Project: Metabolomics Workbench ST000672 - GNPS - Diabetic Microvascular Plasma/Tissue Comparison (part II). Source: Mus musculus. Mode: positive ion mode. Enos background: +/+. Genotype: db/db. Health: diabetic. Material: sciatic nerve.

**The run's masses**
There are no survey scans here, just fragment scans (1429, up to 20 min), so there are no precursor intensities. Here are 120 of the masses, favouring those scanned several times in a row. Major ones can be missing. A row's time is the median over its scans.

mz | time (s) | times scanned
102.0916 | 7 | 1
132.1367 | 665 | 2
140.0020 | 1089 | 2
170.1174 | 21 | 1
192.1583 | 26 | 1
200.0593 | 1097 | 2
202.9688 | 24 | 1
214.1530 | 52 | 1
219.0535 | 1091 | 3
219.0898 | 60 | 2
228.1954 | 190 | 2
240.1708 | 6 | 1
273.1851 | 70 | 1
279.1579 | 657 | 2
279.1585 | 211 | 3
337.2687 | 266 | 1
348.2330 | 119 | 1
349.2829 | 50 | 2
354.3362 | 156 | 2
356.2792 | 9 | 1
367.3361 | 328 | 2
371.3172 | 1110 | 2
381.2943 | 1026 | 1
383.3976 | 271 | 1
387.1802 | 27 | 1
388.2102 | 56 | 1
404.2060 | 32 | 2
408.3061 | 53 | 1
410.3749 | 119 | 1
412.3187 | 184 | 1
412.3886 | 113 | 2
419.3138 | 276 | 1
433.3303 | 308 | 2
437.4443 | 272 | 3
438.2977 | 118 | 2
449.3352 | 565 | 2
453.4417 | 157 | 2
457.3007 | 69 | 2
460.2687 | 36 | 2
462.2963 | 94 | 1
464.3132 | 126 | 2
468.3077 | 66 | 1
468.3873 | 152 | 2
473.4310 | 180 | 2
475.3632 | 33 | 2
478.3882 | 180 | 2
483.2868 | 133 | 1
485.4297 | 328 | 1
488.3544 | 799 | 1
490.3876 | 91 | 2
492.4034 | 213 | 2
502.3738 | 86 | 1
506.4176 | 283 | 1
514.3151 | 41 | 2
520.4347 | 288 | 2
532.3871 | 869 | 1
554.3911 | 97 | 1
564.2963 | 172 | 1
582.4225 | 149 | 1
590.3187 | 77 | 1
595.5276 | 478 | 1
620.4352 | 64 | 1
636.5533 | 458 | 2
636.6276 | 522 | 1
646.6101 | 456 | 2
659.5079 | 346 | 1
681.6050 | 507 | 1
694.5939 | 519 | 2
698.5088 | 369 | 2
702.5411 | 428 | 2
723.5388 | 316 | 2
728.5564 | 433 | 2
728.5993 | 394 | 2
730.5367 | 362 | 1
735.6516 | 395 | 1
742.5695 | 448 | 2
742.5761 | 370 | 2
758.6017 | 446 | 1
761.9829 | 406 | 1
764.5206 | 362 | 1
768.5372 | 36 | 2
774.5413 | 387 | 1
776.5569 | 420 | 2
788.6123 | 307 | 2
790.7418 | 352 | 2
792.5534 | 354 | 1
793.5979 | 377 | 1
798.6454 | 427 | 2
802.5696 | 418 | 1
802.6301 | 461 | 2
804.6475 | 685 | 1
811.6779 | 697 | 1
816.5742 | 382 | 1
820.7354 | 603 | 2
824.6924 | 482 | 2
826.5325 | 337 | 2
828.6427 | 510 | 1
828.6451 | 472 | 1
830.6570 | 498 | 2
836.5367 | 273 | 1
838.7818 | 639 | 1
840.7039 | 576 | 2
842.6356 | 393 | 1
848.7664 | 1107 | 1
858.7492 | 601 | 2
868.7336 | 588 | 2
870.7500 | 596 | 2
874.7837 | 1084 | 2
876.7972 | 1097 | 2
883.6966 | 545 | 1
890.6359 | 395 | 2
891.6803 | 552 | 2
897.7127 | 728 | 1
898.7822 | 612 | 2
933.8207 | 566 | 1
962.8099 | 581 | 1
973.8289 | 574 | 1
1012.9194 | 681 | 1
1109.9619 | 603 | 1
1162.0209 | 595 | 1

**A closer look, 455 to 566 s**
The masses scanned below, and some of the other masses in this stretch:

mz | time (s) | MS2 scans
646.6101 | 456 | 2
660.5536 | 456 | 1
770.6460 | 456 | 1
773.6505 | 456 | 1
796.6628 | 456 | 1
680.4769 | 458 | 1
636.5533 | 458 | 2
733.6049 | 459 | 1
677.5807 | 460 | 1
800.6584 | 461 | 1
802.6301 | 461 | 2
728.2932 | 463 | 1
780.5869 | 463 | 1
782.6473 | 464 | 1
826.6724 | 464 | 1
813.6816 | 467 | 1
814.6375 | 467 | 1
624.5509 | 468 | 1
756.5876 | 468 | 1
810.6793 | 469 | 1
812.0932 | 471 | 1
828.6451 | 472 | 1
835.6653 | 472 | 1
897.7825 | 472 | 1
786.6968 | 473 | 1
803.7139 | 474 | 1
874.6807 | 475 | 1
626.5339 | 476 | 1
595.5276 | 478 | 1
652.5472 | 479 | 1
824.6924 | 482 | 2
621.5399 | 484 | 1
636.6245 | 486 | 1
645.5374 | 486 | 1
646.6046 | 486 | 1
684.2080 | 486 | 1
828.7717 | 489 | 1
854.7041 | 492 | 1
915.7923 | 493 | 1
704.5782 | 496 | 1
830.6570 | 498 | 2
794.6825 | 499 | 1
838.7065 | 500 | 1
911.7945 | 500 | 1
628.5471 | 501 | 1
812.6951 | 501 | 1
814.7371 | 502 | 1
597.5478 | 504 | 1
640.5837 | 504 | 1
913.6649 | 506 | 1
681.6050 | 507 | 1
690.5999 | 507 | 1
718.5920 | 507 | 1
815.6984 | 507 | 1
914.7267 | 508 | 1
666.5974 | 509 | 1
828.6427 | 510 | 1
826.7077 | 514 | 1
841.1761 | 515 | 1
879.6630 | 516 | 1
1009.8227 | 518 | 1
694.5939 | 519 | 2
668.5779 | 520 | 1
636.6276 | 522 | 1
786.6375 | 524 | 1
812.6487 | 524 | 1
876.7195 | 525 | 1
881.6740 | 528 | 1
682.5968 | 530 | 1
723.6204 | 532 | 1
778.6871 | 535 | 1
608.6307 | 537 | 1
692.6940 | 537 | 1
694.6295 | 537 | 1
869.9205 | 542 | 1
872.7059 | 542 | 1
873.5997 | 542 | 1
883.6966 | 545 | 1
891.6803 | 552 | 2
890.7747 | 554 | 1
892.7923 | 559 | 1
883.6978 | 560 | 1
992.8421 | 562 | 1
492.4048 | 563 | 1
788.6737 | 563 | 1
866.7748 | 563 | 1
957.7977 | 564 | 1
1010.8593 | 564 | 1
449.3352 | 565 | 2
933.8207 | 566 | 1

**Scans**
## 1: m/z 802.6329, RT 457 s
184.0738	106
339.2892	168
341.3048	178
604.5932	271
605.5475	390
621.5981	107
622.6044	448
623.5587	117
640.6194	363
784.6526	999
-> Fragment formulas: 605.5475 C39H73O4+, 341.3048 C21H41O3+. Best ion formula, uncertain: C45H89NO8P+. Confidence 0.54.

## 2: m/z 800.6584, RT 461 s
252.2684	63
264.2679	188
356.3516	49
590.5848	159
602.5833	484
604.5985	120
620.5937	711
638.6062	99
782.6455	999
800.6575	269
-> Assigned ions: 782.6455 C46H88NO8+, 620.5937 C40H78NO3+, 604.5985 C40H78NO2+, 602.5833 C40H76NO2+, 590.5848 C39H76NO2+, 264.2679 C18H34N+. Likely formula C46H89NO9 ([M+H]+, ion C46H90NO9+). Confidence 1.00.

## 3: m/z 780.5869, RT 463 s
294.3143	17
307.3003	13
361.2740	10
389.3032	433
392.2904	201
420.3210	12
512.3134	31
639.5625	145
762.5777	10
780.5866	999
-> Peaks explained: 512.3134 C27H47NO6P+, 392.2904 C20H43NO4P+, 389.3032 C25H41O3+. Tentatively the lipid PE O-40:5 (C45H82NO7P, [M+H]+). Confidence 0.52.

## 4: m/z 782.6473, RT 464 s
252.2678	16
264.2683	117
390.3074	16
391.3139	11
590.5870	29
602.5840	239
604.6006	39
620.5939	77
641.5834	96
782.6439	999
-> Appears at about the same time as scan 2, and the two masses fit one molecule, C46H89NO9, as [M+H]+ there and [M+H-H2O]+ here. Going by this scan only: Fragment formulas: 602.5840 C40H76NO2+, 264.2683 C18H34N+. Fragments are those of a hexosylceramide. Mass fits HexCer 18:1;O2/22:1, C46H87NO8, as [M+H]+. Double-bond positions are not determined.

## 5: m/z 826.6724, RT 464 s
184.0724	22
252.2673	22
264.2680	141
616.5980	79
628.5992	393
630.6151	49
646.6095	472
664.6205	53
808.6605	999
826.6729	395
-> Assigned product ions: 808.6605 C48H90NO8+, 664.6205 C42H82NO4+, 646.6095 C42H80NO3+, 630.6151 C42H80NO2+, 264.2680 C18H34N+. Likely formula C48H91NO9 ([M+H]+, ion C48H92NO9+). Confidence 0.99.

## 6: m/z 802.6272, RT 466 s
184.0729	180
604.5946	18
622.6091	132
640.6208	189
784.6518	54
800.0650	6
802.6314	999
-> Assigned product ions: 640.6208 C40H82NO4+, 184.0729 C5H15NO4P+. Fragments are those of a phosphatidylcholine. Mass fits PC 37:1, C45H88NO8P, as [M+H]+. Only the total of carbons and double bonds is known.

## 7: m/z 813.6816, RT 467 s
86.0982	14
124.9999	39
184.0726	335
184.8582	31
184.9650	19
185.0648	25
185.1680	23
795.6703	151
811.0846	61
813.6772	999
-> Fragment formulas: 795.6703 C47H92N2O5P+, 184.0726 C5H15NO4P+, 124.9999 C2H6O4P+. [M+H]+ of SM 42:2;O2, C47H93N2O6P (rule-based lipid annotation).

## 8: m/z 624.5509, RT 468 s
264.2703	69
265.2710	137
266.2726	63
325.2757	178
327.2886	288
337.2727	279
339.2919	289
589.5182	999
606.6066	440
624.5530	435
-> Assigned product ions: 589.5182 C38H69O4+, 337.2727 C21H37O3+, 327.2886 C20H39O3+, 264.2703 C18H34N+. The ion is C38H74NO5+. Confidence 1.00. Likely class: Glycerolipids.

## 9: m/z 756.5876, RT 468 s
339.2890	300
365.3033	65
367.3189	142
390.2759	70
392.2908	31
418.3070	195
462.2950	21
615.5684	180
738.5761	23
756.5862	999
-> Fragments: 418.3070 C22H45NO4P+, 339.2890 C21H39O3+. Likely formula C43H82NO7P ([M+H]+, ion C43H83NO7P+). Confidence 0.99. Likely class: Glycerophospholipids.

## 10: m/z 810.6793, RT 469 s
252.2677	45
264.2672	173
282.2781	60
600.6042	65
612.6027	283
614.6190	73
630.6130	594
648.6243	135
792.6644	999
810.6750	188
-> Peaks explained: 648.6243 C42H82NO3+, 614.6190 C42H80NO+, 600.6042 C41H78NO+, 282.2781 C18H36NO+, 264.2672 C18H34N+, 252.2677 C17H34N+. The ion is C48H92NO8+. Confidence 1.00. Likely class: Sphingolipids.

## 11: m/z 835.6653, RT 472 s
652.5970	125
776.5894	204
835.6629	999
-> Lipid SM 42:2;O2 (C47H93N2O6P, [M+Na]+); chains and positions are not fixed. Confidence 0.99.

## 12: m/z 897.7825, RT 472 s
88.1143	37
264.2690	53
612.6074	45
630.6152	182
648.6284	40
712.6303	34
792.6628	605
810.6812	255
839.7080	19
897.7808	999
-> Fragment formulas: 810.6812 C48H92NO8+, 648.6284 C42H82NO3+, 630.6152 C42H80NO2+, 264.2690 C18H34N+. Best ion formula, uncertain: C53H105N2O8+.

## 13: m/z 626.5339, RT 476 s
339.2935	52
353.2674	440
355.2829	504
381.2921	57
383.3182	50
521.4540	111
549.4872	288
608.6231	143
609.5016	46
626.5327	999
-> Fragments: 549.4872 C35H65O4+, 355.2829 C21H39O4+, 353.2674 C21H37O4+. Best ion formula, uncertain: C37H72NO6+.

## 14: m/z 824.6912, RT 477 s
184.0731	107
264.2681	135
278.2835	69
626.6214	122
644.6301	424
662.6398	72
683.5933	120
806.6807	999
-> Precursor loses H2O to 806.6807, C6H12O6 to 644.6301. The ion is C49H94NO8+.

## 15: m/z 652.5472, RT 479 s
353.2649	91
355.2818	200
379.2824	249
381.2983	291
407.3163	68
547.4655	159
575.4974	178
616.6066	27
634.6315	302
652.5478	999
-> The ion is C39H74NO6+. Confidence 0.97. Likely class: Glycerolipids. A better scan would help confirm this.

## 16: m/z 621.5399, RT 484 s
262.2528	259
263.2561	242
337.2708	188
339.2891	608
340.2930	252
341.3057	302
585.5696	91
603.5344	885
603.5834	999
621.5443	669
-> Precursor loses H2O to 603.5344. Fragment formulas: 603.5344 C39H71O4+, 341.3057 C21H41O3+, 339.2891 C21H39O3+. Best ion formula, uncertain: C39H73O5+.

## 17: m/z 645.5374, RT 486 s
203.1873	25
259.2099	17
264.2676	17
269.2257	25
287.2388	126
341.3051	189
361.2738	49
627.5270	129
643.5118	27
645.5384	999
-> Precursor loses H2O to 627.5270.

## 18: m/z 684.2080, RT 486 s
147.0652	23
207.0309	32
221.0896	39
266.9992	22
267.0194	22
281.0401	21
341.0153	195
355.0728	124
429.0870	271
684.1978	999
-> Reads as siloxane background ion. Confidence 0.95.

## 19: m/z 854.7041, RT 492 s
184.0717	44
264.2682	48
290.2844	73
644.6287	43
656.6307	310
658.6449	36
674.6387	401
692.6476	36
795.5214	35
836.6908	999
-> Fragment formulas: 290.2844 C20H36N+, 264.2682 C18H34N+. The ion is C50H96NO9+.

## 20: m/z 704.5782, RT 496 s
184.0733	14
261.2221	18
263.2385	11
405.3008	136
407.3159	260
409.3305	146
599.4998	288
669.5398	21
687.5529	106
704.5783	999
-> Precursor loses NH3 to 687.5529. Assigned ions: 599.4998 C39H67O4+, 407.3159 C25H43O4+. Likely formula C43H74O6 ([M+NH4]+, ion C43H78NO6+). Confidence 0.98. Likely class: Glycerolipids.

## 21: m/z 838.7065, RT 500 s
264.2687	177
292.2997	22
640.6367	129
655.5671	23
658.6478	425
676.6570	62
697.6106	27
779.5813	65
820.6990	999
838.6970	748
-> Precursor loses H2O to 820.6990, C6H12O6 to 658.6478.

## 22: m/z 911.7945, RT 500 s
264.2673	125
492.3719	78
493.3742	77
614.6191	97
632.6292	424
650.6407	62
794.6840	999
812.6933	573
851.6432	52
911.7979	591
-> Fragments: 812.6933 C48H94NO8+, 794.6840 C48H92NO7+, 614.6191 C42H80NO+, 264.2673 C18H34N+. Tentatively the lipid HexCer 48:2;O2 (C54H103NO8, [M+NH4]+). Confidence 0.57.

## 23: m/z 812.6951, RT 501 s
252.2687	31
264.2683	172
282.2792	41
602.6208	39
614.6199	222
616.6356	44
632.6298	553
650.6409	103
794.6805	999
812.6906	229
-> Peaks explained: 632.6298 C42H82NO2+, 614.6199 C42H80NO+, 264.2683 C18H34N+. The ion is C48H94NO8+. Confidence 1.00. Likely class: Sphingolipids.

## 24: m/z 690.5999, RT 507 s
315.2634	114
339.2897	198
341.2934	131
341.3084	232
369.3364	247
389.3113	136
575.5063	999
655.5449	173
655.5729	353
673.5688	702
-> The ion is C43H80NO5+. Confidence 0.96. Likely class: Glycerolipids. A better scan would help confirm this.

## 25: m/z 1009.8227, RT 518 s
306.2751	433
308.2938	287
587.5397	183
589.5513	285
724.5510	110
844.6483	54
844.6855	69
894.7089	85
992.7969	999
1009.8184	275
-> Precursor loses NH3 to 992.7969. Peaks explained: 992.7969 C59H111NO8P+, 308.2938 C20H38NO+. Best ion formula, uncertain: C59H114N2O8P+. Confidence 0.65.
Chance of each structure for C59H110NO8P [M+NH4]+:
- CCCCCC=CCC=CCCCCCCCC(=O)OC(COCCCCCCCCC=CCCCCCCCC)COP(=O)(O)OCCNC(=O)CCCCCCCC=CCCCCCCCC: 0.26
- other: 0.74

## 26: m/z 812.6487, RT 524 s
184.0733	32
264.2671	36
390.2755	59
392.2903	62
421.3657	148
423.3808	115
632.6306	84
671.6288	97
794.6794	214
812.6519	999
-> Precursor loses C2H8NO4P to 671.6288. Assigned product ions: 423.3808 C27H51O3+, 421.3657 C27H49O3+. The ion is C47H91NO7P+. Confidence 0.93. Likely class: Glycerophospholipids.

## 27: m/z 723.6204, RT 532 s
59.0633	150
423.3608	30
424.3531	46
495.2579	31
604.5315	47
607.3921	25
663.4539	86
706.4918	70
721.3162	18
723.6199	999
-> The ion is C43H83N2O6+. This ion alone may not settle the call.

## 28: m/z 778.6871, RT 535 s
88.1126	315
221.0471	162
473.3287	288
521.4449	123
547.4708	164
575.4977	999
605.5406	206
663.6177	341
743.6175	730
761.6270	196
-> The ion is C48H92NO6+. A better scan would help confirm this.

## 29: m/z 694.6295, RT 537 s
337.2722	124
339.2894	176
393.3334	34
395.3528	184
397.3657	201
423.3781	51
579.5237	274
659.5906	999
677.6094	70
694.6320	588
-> Assigned ions: 397.3657 C25H49O3+, 395.3528 C25H47O3+, 339.2894 C21H39O3+, 337.2722 C21H37O3+. The ion is C43H84NO5+.

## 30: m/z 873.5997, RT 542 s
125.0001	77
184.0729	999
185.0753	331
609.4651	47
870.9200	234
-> Best ion formula, uncertain: C48H87N2NaO8P+. This ion alone may not settle the call. Confidence 0.53.

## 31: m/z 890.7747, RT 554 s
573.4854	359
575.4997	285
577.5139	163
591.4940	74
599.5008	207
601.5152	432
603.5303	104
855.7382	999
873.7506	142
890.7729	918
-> Precursor loses NH3 to 873.7506, H2O + NH3 to 855.7382.

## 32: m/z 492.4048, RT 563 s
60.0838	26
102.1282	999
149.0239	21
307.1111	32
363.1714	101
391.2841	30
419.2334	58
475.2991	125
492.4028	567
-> Fragments with one fitting formula: 102.1282 C6H16N+. Formula candidates: C30H54NO4+ 0.27.

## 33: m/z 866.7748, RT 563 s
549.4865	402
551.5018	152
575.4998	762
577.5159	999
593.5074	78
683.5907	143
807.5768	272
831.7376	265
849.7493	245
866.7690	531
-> Precursor loses NH3 to 849.7493, H2O + NH3 to 831.7376. Assigned product ions: 849.7493 C53H101O7+, 831.7376 C53H99O6+, 577.5159 C37H69O4+, 549.4865 C35H65O4+. Likely formula C53H100O7 ([M+NH4]+, ion C53H104NO7+). Confidence 0.96. Likely class: Glycerolipids.

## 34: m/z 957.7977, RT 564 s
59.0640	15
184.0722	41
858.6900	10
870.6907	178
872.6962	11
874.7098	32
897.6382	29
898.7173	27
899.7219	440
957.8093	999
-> Fragments: 899.7219 C51H100N2O8P+, 870.6907 C50H97NO8P+, 184.0722 C5H15NO4P+. Best ion formula, uncertain: C55H110N2O8P+.

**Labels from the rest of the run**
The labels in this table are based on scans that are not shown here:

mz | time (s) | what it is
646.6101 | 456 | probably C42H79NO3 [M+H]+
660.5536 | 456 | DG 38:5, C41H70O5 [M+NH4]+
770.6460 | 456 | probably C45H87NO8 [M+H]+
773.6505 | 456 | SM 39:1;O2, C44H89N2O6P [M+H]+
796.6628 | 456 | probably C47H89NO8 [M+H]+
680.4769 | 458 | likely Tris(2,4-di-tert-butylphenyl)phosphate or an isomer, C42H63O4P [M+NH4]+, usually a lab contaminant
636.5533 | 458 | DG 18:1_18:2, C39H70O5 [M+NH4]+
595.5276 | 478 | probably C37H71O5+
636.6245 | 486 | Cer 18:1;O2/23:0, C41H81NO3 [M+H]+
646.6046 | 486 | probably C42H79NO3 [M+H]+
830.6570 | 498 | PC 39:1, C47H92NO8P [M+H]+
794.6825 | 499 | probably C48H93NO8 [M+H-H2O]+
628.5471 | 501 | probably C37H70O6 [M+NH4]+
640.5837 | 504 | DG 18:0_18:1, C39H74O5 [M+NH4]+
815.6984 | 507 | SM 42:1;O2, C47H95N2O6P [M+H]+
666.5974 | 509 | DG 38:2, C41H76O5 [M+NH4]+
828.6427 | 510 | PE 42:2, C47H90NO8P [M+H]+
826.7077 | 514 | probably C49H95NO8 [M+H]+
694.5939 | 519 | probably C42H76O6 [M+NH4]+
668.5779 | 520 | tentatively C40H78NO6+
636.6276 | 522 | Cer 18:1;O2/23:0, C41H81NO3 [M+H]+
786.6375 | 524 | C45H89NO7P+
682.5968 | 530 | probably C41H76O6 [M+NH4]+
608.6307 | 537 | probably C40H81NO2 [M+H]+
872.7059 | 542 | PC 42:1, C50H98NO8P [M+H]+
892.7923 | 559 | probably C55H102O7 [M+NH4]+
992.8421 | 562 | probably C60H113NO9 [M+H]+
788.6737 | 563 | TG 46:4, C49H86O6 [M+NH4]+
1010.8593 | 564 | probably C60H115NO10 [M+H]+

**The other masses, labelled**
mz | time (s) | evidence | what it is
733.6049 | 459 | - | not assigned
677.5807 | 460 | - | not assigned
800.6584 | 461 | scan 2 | probably C46H89NO9 [M+H]+
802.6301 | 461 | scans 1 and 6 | PC 37:1, C45H88NO8P [M+H]+
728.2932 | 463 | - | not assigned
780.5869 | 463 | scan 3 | tentatively PE O-40:5, C45H82NO7P [M+H]+
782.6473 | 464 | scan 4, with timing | HexCer 18:1;O2/22:1, C46H87NO8 [M+H]+, though it may just be [M+H-H2O]+ of the molecule that gives 800.6584 (C46H89NO9)
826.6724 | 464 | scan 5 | probably C48H91NO9 [M+H]+
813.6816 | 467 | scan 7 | SM 42:2;O2, C47H93N2O6P [M+H]+
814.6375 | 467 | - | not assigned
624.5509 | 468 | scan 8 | C38H74NO5+
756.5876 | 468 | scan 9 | probably C43H82NO7P [M+H]+
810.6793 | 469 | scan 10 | C48H92NO8+
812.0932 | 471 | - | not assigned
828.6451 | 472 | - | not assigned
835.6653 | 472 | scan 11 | SM 42:2;O2, C47H93N2O6P [M+Na]+
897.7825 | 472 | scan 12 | tentatively C53H105N2O8+
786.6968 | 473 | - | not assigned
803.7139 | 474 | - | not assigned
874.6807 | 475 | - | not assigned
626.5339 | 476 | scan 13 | tentatively C37H72NO6+
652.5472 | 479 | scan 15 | probably C39H74NO6+
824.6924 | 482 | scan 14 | probably C49H94NO8+
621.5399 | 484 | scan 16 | tentatively C39H73O5+
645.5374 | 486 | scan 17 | not assigned
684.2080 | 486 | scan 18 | probably a siloxane background ion
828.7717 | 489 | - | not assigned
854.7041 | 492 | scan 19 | probably C50H96NO9+
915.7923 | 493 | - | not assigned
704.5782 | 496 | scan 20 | probably C43H74O6 [M+NH4]+
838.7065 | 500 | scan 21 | not assigned
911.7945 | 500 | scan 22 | tentatively HexCer 48:2;O2, C54H103NO8 [M+NH4]+
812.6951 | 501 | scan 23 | C48H94NO8+
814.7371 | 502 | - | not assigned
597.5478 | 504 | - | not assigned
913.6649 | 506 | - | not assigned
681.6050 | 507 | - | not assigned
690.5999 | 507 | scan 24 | probably C43H80NO5+
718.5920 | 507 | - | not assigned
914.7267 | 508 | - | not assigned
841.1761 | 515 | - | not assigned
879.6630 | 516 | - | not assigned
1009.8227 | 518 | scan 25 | tentatively C59H114N2O8P+
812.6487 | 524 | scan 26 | C47H91NO7P+
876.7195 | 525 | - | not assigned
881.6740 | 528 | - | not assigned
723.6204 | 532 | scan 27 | probably C43H83N2O6+
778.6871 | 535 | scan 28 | probably C48H92NO6+
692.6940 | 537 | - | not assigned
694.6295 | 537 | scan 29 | probably C43H84NO5+
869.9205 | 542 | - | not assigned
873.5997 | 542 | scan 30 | tentatively C48H87N2NaO8P+
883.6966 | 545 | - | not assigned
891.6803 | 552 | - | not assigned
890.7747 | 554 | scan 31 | not assigned
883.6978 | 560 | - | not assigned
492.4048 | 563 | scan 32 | not assigned
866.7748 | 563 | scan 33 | probably C53H100O7 [M+NH4]+
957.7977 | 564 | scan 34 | tentatively C55H110N2O8P+
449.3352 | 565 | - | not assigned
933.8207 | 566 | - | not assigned